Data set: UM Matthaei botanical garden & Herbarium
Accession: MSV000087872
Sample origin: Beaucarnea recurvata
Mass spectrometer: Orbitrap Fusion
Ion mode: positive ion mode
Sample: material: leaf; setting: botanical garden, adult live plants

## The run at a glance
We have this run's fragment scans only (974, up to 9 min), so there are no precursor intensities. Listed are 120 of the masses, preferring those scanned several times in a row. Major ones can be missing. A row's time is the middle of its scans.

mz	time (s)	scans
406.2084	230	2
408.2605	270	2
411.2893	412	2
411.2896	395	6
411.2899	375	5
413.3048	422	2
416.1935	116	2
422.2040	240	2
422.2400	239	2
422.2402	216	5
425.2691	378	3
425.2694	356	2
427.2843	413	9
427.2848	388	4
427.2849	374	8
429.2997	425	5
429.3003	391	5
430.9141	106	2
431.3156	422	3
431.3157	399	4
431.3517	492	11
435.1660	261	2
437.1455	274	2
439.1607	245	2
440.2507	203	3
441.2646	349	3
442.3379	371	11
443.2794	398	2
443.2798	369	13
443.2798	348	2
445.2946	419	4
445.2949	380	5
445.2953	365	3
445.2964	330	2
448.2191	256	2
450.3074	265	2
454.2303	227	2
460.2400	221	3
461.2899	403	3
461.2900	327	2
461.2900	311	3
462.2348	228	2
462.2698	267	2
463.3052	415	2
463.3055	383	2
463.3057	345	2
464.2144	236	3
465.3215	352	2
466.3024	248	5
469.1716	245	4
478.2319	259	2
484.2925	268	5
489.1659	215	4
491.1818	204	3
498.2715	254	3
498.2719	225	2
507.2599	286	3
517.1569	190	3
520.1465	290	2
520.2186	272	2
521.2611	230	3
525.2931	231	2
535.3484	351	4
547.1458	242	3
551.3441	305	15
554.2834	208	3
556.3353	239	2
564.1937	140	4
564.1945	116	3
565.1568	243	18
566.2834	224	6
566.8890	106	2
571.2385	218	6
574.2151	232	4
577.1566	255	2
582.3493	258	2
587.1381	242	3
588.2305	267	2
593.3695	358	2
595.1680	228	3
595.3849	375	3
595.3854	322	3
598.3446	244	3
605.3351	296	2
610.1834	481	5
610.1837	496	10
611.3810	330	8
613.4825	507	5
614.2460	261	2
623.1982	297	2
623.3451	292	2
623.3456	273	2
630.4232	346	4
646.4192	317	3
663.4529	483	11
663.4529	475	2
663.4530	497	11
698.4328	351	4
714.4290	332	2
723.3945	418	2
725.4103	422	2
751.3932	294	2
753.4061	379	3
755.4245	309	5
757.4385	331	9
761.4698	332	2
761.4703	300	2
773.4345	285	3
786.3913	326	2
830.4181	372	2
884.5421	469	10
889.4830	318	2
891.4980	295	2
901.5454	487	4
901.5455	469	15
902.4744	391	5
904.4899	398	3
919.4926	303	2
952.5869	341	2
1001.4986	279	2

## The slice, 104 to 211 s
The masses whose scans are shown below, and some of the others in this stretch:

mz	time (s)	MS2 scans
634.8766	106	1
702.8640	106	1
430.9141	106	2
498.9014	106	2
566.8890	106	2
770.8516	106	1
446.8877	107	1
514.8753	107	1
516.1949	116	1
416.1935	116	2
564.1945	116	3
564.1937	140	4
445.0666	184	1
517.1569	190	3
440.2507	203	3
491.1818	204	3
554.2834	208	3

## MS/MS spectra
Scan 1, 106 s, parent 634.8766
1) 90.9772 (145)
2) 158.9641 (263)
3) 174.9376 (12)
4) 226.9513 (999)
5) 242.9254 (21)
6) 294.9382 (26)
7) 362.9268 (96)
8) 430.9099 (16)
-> Reads as salt cluster ion.

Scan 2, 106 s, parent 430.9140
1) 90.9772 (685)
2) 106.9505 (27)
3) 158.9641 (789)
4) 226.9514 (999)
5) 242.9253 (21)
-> Reads as salt cluster ion.

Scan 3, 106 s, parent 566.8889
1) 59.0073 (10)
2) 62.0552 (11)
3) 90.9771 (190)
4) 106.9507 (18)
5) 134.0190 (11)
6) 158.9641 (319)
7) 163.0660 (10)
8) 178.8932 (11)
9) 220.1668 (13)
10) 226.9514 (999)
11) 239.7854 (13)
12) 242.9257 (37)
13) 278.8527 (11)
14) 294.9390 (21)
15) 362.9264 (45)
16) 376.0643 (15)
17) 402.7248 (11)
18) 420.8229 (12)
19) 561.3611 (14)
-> Reads as salt cluster ion.

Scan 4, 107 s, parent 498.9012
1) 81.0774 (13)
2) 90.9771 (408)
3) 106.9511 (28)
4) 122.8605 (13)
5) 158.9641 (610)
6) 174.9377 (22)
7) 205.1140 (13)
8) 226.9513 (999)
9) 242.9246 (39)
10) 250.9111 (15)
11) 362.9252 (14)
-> Reads as salt cluster ion.

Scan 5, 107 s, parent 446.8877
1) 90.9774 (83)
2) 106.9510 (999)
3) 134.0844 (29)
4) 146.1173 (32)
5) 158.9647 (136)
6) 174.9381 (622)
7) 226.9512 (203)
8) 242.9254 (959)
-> Reads as inorganic or metal-containing ion.

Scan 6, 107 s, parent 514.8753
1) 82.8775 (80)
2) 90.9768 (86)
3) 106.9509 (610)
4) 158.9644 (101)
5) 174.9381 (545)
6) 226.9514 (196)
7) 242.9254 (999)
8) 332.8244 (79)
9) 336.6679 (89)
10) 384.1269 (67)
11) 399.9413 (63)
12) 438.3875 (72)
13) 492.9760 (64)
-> Reads as inorganic or metal-containing ion.

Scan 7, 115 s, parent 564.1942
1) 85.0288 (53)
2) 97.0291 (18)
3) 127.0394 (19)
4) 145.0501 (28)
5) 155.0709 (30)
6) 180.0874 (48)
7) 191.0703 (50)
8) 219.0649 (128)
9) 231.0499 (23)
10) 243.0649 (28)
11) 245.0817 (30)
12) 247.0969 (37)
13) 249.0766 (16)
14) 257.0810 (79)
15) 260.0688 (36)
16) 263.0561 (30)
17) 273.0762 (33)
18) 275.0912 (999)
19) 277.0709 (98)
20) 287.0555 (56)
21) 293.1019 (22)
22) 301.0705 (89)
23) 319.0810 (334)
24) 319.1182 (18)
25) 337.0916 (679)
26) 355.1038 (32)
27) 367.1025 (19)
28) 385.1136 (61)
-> Ion C23H34NO15+, likely [M+NH4]+ of C23H30O15; structure open.
Assigned peaks: 385.1136 C17H21O10+ loss of C6H13NO5; 337.0916 C16H17O8+; 301.0705 C16H13O6+; 287.0555 C15H11O6+; 277.0709 C14H13O6+; 275.0912 C15H15O5+; 257.0810 C15H13O4+; 219.0649 C12H11O4+; 191.0703 C11H11O3+; 180.0874 C6H14NO5+; 85.0288 C4H5O2+

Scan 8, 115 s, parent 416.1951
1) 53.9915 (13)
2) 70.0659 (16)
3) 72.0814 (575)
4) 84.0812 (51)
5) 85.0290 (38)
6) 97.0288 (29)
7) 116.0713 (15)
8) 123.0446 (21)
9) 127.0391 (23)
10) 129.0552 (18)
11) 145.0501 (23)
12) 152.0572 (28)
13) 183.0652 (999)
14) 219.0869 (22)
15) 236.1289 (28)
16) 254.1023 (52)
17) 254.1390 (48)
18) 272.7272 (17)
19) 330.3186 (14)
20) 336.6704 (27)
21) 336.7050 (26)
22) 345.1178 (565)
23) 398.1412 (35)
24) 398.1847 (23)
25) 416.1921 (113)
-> Fragments with one fitting formula: 84.0812 C5H10N+, 72.0814 C4H10N+.

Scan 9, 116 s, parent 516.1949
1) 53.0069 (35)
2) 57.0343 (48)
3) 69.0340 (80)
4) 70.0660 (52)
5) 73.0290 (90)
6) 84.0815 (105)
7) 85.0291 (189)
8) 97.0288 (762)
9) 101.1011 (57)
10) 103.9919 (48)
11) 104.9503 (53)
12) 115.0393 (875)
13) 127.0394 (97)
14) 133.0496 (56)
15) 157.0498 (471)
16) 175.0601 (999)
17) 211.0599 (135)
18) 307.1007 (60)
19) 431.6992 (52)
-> Tentative composition C19H34NO15+.
Assigned peaks: 211.0599 C10H11O5+; 175.0601 C7H11O5+; 157.0498 C7H9O4+; 133.0496 C5H9O4+; 127.0394 C6H7O3+; 115.0393 C5H7O3+; 97.0288 C5H5O2+; 85.0291 C4H5O2+; 73.0290 C3H5O2+; 69.0340 C4H5O+; 57.0343 C3H5O+

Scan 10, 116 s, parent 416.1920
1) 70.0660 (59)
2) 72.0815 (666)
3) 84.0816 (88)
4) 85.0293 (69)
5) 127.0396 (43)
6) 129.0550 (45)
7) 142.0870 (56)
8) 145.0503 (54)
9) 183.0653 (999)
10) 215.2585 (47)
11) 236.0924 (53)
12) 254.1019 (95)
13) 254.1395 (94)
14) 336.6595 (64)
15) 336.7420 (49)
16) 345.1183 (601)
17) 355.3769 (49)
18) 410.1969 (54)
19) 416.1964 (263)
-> Ion C19H30NO9+, likely [M+H]+ of C19H29NO9; structure open. A better scan would help confirm this.
Candidates for C19H29NO9 [M+H]+, with the chance of each: COc1cc(CC(C(=O)[O-])[N+](C)(C)C)ccc1OC1OC(CO)C(O)C(O)C1O (in silico): 0.12; other: 0.88
Assigned peaks: 416.1964 C19H30NO9+ (precursor); 345.1183 C15H21O9+ loss of C4H9N; 254.1395 C13H20NO4+ loss of C6H10O5; 254.1019 C12H16NO5+ loss of C7H14O4; 236.0924 C12H14NO4+ loss of C7H16O5; 183.0653 C9H11O4+; 145.0503 C6H9O4+; 142.0870 C7H12NO2+; 129.0550 C6H9O3+; 127.0396 C6H7O3+; 85.0293 C4H5O2+; 84.0816 C5H10N+; 72.0815 C4H10N+; 70.0660 C4H8N+

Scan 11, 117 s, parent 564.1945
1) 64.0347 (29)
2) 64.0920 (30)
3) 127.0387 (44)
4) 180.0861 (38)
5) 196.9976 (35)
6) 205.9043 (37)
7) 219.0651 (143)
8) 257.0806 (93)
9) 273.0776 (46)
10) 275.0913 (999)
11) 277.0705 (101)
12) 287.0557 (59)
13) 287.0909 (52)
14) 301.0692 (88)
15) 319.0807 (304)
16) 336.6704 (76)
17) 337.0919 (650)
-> Ion C23H34NO15+, likely [M+NH4]+ of C23H30O15; structure open.
Assigned peaks: 337.0919 C16H17O8+; 287.0909 C16H15O5+; 287.0557 C15H11O6+; 277.0705 C14H13O6+; 275.0913 C15H15O5+; 257.0806 C15H13O4+; 219.0651 C12H11O4+; 127.0387 C6H7O3+

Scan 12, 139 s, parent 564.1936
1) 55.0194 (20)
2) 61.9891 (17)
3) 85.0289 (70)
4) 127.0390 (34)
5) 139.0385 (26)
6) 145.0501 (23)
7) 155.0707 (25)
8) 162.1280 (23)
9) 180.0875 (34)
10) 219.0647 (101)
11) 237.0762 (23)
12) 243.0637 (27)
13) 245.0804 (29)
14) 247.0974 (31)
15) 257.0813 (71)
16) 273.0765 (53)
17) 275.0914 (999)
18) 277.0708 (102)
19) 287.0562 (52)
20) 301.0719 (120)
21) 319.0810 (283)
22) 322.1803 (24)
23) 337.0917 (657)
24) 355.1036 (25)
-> Ion C23H34NO15+, likely [M+NH4]+ of C23H30O15; structure open.
Assigned peaks: 337.0917 C16H17O8+; 301.0719 C16H13O6+; 287.0562 C15H11O6+; 277.0708 C14H13O6+; 275.0914 C15H15O5+; 273.0765 C15H13O5+; 257.0813 C15H13O4+; 219.0647 C12H11O4+; 85.0289 C4H5O2+

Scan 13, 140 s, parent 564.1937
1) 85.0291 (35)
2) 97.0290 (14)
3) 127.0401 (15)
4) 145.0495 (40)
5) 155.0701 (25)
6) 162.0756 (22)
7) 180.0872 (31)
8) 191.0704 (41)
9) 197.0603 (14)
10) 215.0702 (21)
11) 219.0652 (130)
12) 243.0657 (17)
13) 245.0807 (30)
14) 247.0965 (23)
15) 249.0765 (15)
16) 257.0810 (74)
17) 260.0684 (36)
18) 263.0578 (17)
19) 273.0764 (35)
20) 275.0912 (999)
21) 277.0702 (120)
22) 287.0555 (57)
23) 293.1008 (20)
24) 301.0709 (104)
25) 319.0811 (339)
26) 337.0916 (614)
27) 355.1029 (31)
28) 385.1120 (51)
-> Ion C23H34NO15+, likely [M+NH4]+ of C23H30O15; structure open.
Assigned peaks: 385.1120 C17H21O10+ loss of C6H13NO5; 337.0916 C16H17O8+; 301.0709 C16H13O6+; 287.0555 C15H11O6+; 277.0702 C14H13O6+; 275.0912 C15H15O5+; 257.0810 C15H13O4+; 219.0652 C12H11O4+; 191.0704 C11H11O3+

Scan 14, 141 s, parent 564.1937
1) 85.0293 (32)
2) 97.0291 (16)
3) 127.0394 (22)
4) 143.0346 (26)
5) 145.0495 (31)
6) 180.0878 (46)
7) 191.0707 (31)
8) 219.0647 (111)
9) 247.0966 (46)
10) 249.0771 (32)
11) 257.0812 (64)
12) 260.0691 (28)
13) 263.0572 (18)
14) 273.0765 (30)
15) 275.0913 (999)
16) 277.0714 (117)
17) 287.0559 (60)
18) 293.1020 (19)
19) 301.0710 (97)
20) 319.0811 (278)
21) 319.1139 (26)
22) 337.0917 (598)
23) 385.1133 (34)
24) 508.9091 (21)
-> Ion C23H34NO15+, likely [M+NH4]+ of C23H30O15; structure open.
Assigned peaks: 337.0917 C16H17O8+; 301.0710 C16H13O6+; 287.0559 C15H11O6+; 277.0714 C14H13O6+; 275.0913 C15H15O5+; 257.0812 C15H13O4+; 247.0966 C14H15O4+; 219.0647 C12H11O4+; 180.0878 C6H14NO5+

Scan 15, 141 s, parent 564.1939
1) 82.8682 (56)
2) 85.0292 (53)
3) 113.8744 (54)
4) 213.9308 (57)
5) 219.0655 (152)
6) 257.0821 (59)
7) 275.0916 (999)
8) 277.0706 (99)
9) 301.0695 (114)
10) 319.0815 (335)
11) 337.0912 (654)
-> Ion C23H34NO15+, likely [M+NH4]+ of C23H30O15; structure open.
Assigned peaks: 337.0912 C16H17O8+; 301.0695 C16H13O6+; 277.0706 C14H13O6+; 275.0916 C15H15O5+; 257.0821 C15H13O4+; 219.0655 C12H11O4+; 85.0292 C4H5O2+

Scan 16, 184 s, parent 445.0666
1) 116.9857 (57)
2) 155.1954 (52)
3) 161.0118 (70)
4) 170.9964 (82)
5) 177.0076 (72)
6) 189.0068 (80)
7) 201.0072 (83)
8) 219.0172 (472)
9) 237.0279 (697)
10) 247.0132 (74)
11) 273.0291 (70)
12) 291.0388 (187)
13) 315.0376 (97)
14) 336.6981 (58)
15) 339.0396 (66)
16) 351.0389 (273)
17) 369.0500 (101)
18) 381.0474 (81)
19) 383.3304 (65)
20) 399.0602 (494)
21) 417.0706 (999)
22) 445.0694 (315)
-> Reads as metal adduct ion.

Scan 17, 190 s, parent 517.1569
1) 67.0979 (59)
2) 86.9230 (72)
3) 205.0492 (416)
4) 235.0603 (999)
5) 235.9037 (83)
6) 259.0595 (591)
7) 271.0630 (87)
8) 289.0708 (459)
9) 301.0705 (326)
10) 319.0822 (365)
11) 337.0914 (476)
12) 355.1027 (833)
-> Ion C22H29O14+, likely [M+H]+ of C22H28O14; structure open.
Assigned peaks: 355.1027 C16H19O9+ loss of C6H10O5; 337.0914 C16H17O8+ loss of C6H12O6; 319.0822 C16H15O7+ loss of C6H14O7; 289.0708 C15H13O6+; 259.0595 C14H11O5+; 235.0603 C12H11O5+; 205.0492 C11H9O4+

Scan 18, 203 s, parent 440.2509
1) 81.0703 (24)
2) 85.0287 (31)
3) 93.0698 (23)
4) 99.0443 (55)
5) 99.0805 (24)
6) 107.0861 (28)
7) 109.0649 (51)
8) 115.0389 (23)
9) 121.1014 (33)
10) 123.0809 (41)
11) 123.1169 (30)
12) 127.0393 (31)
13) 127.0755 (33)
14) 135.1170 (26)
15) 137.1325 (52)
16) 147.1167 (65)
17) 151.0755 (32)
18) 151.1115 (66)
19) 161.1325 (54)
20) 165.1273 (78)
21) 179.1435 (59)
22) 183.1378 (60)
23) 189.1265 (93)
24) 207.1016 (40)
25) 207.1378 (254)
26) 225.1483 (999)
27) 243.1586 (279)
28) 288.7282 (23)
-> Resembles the [M+NH4]+ spectrum of Atractyloside A (CC(C)(OC1OC(CO)C(O)C(O)C1O)C1CCC(O)(CO)C2CC(=O)C(C)(O)C2C1, m/z 466.2647); the precursor differs by -C2H2. (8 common, 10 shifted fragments) Likely C19H34O10, observed as [M+NH4]+. The link is tentative.
Assigned peaks: 243.1586 C13H23O4+ loss of C6H15NO6; 225.1483 C13H21O3+; 207.1378 C13H19O2+; 179.1435 C12H19O+; 165.1273 C11H17O+; 161.1325 C12H17+; 147.1167 C11H15+; 137.1325 C10H17+; 135.1170 C10H15+; 123.0809 C8H11O+; 121.1014 C9H13+; 109.0649 C7H9O+; 107.0861 C8H11+; 93.0698 C7H9+; 85.0287 C4H5O2+; 81.0703 C6H9+

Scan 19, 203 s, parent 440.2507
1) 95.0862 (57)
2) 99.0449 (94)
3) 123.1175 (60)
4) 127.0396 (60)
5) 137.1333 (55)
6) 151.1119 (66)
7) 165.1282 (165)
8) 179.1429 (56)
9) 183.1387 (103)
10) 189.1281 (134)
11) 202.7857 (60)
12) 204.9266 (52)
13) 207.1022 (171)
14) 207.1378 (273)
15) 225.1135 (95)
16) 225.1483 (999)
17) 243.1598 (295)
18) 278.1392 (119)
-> Tentative composition C19H38NO10+.
Assigned peaks: 243.1598 C13H23O4+ loss of C6H15NO6; 225.1483 C13H21O3+; 225.1135 C12H17O4+; 207.1378 C13H19O2+; 207.1022 C12H15O3+; 189.1281 C13H17O+; 183.1387 C11H19O2+; 179.1429 C12H19O+; 165.1282 C11H17O+; 151.1119 C10H15O+; 137.1333 C10H17+; 127.0396 C6H7O3+; 123.1175 C9H15+; 99.0449 C5H7O2+; 95.0862 C7H11+

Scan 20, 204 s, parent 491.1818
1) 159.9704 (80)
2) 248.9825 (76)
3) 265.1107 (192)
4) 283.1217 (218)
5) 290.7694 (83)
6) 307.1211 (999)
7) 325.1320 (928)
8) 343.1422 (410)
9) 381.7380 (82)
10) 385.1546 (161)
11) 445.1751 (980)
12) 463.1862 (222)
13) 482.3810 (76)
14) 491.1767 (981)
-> Precursor loses CO to 463.1862, CH2O2 to 445.1751. Formula candidates: C19H31N4O9S+, score 0.11.

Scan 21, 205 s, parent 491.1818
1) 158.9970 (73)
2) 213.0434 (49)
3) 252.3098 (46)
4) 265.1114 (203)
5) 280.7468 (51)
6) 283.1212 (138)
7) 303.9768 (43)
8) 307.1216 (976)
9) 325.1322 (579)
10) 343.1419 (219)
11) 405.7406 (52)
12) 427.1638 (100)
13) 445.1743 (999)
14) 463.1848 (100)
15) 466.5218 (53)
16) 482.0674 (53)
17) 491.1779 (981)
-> Formula candidates: C27H27N2O7+, score 0.88. Top candidate: [M+H]+ of C27H26N2O7. If C27H27N2O7+: fragments: 463.1848 C26H27N2O6+, 445.1743 C26H25N2O5+, 427.1638 C26H23N2O4+, 325.1322 C22H17N2O+.

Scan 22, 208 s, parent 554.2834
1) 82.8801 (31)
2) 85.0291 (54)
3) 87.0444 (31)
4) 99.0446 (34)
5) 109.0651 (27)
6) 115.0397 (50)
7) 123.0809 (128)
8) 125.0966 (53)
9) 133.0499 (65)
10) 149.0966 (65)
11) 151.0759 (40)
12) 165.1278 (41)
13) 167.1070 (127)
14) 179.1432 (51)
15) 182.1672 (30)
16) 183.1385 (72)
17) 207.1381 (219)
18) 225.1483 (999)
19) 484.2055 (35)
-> Ion C24H44NO13+, likely [M+NH4]+ of C24H40O13; structure open.
Assigned peaks: 225.1483 C13H21O3+; 207.1381 C13H19O2+; 183.1385 C11H19O2+; 179.1432 C12H19O+; 167.1070 C10H15O2+; 165.1278 C11H17O+; 149.0966 C10H13O+; 133.0499 C5H9O4+; 125.0966 C8H13O+; 123.0809 C8H11O+; 115.0397 C5H7O3+; 85.0291 C4H5O2+

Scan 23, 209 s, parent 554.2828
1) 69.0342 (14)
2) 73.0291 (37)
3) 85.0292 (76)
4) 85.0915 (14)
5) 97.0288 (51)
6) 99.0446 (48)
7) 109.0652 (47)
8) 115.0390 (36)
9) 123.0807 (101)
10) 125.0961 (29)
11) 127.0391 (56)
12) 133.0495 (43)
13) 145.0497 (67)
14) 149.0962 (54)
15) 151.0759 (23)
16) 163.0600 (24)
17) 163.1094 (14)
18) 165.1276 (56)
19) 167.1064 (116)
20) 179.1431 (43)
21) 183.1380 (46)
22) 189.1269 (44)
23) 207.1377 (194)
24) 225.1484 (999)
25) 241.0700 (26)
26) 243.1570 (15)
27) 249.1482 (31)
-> Ion C24H44NO13+, likely [M+NH4]+ of C24H40O13; structure open.
Assigned peaks: 225.1484 C13H21O3+; 207.1377 C13H19O2+; 189.1269 C13H17O+; 183.1380 C11H19O2+; 179.1431 C12H19O+; 167.1064 C10H15O2+; 165.1276 C11H17O+; 149.0962 C10H13O+; 145.0497 C6H9O4+; 133.0495 C5H9O4+; 127.0391 C6H7O3+; 123.0807 C8H11O+; 109.0652 C7H9O+; 99.0446 C5H7O2+; 97.0288 C5H5O2+; 85.0292 C4H5O2+

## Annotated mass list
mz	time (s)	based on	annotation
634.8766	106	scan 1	probably a salt cluster ion
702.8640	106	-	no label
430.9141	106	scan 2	probably a salt cluster ion
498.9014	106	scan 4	probably a salt cluster ion
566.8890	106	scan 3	probably a salt cluster ion
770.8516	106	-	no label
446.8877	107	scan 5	probably an inorganic or metal-containing ion
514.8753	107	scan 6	probably an inorganic or metal-containing ion
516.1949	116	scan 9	tentatively C19H34NO15+
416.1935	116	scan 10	probably C19H29NO9 [M+H]+
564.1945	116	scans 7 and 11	probably C23H30O15 [M+NH4]+
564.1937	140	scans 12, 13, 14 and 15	probably C23H30O15 [M+NH4]+
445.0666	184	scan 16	probably a metal adduct ion
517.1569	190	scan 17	probably C22H28O14 [M+H]+
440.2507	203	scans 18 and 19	probably C19H34O10 [M+NH4]+
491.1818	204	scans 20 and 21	no label
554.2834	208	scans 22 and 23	probably C24H40O13 [M+NH4]+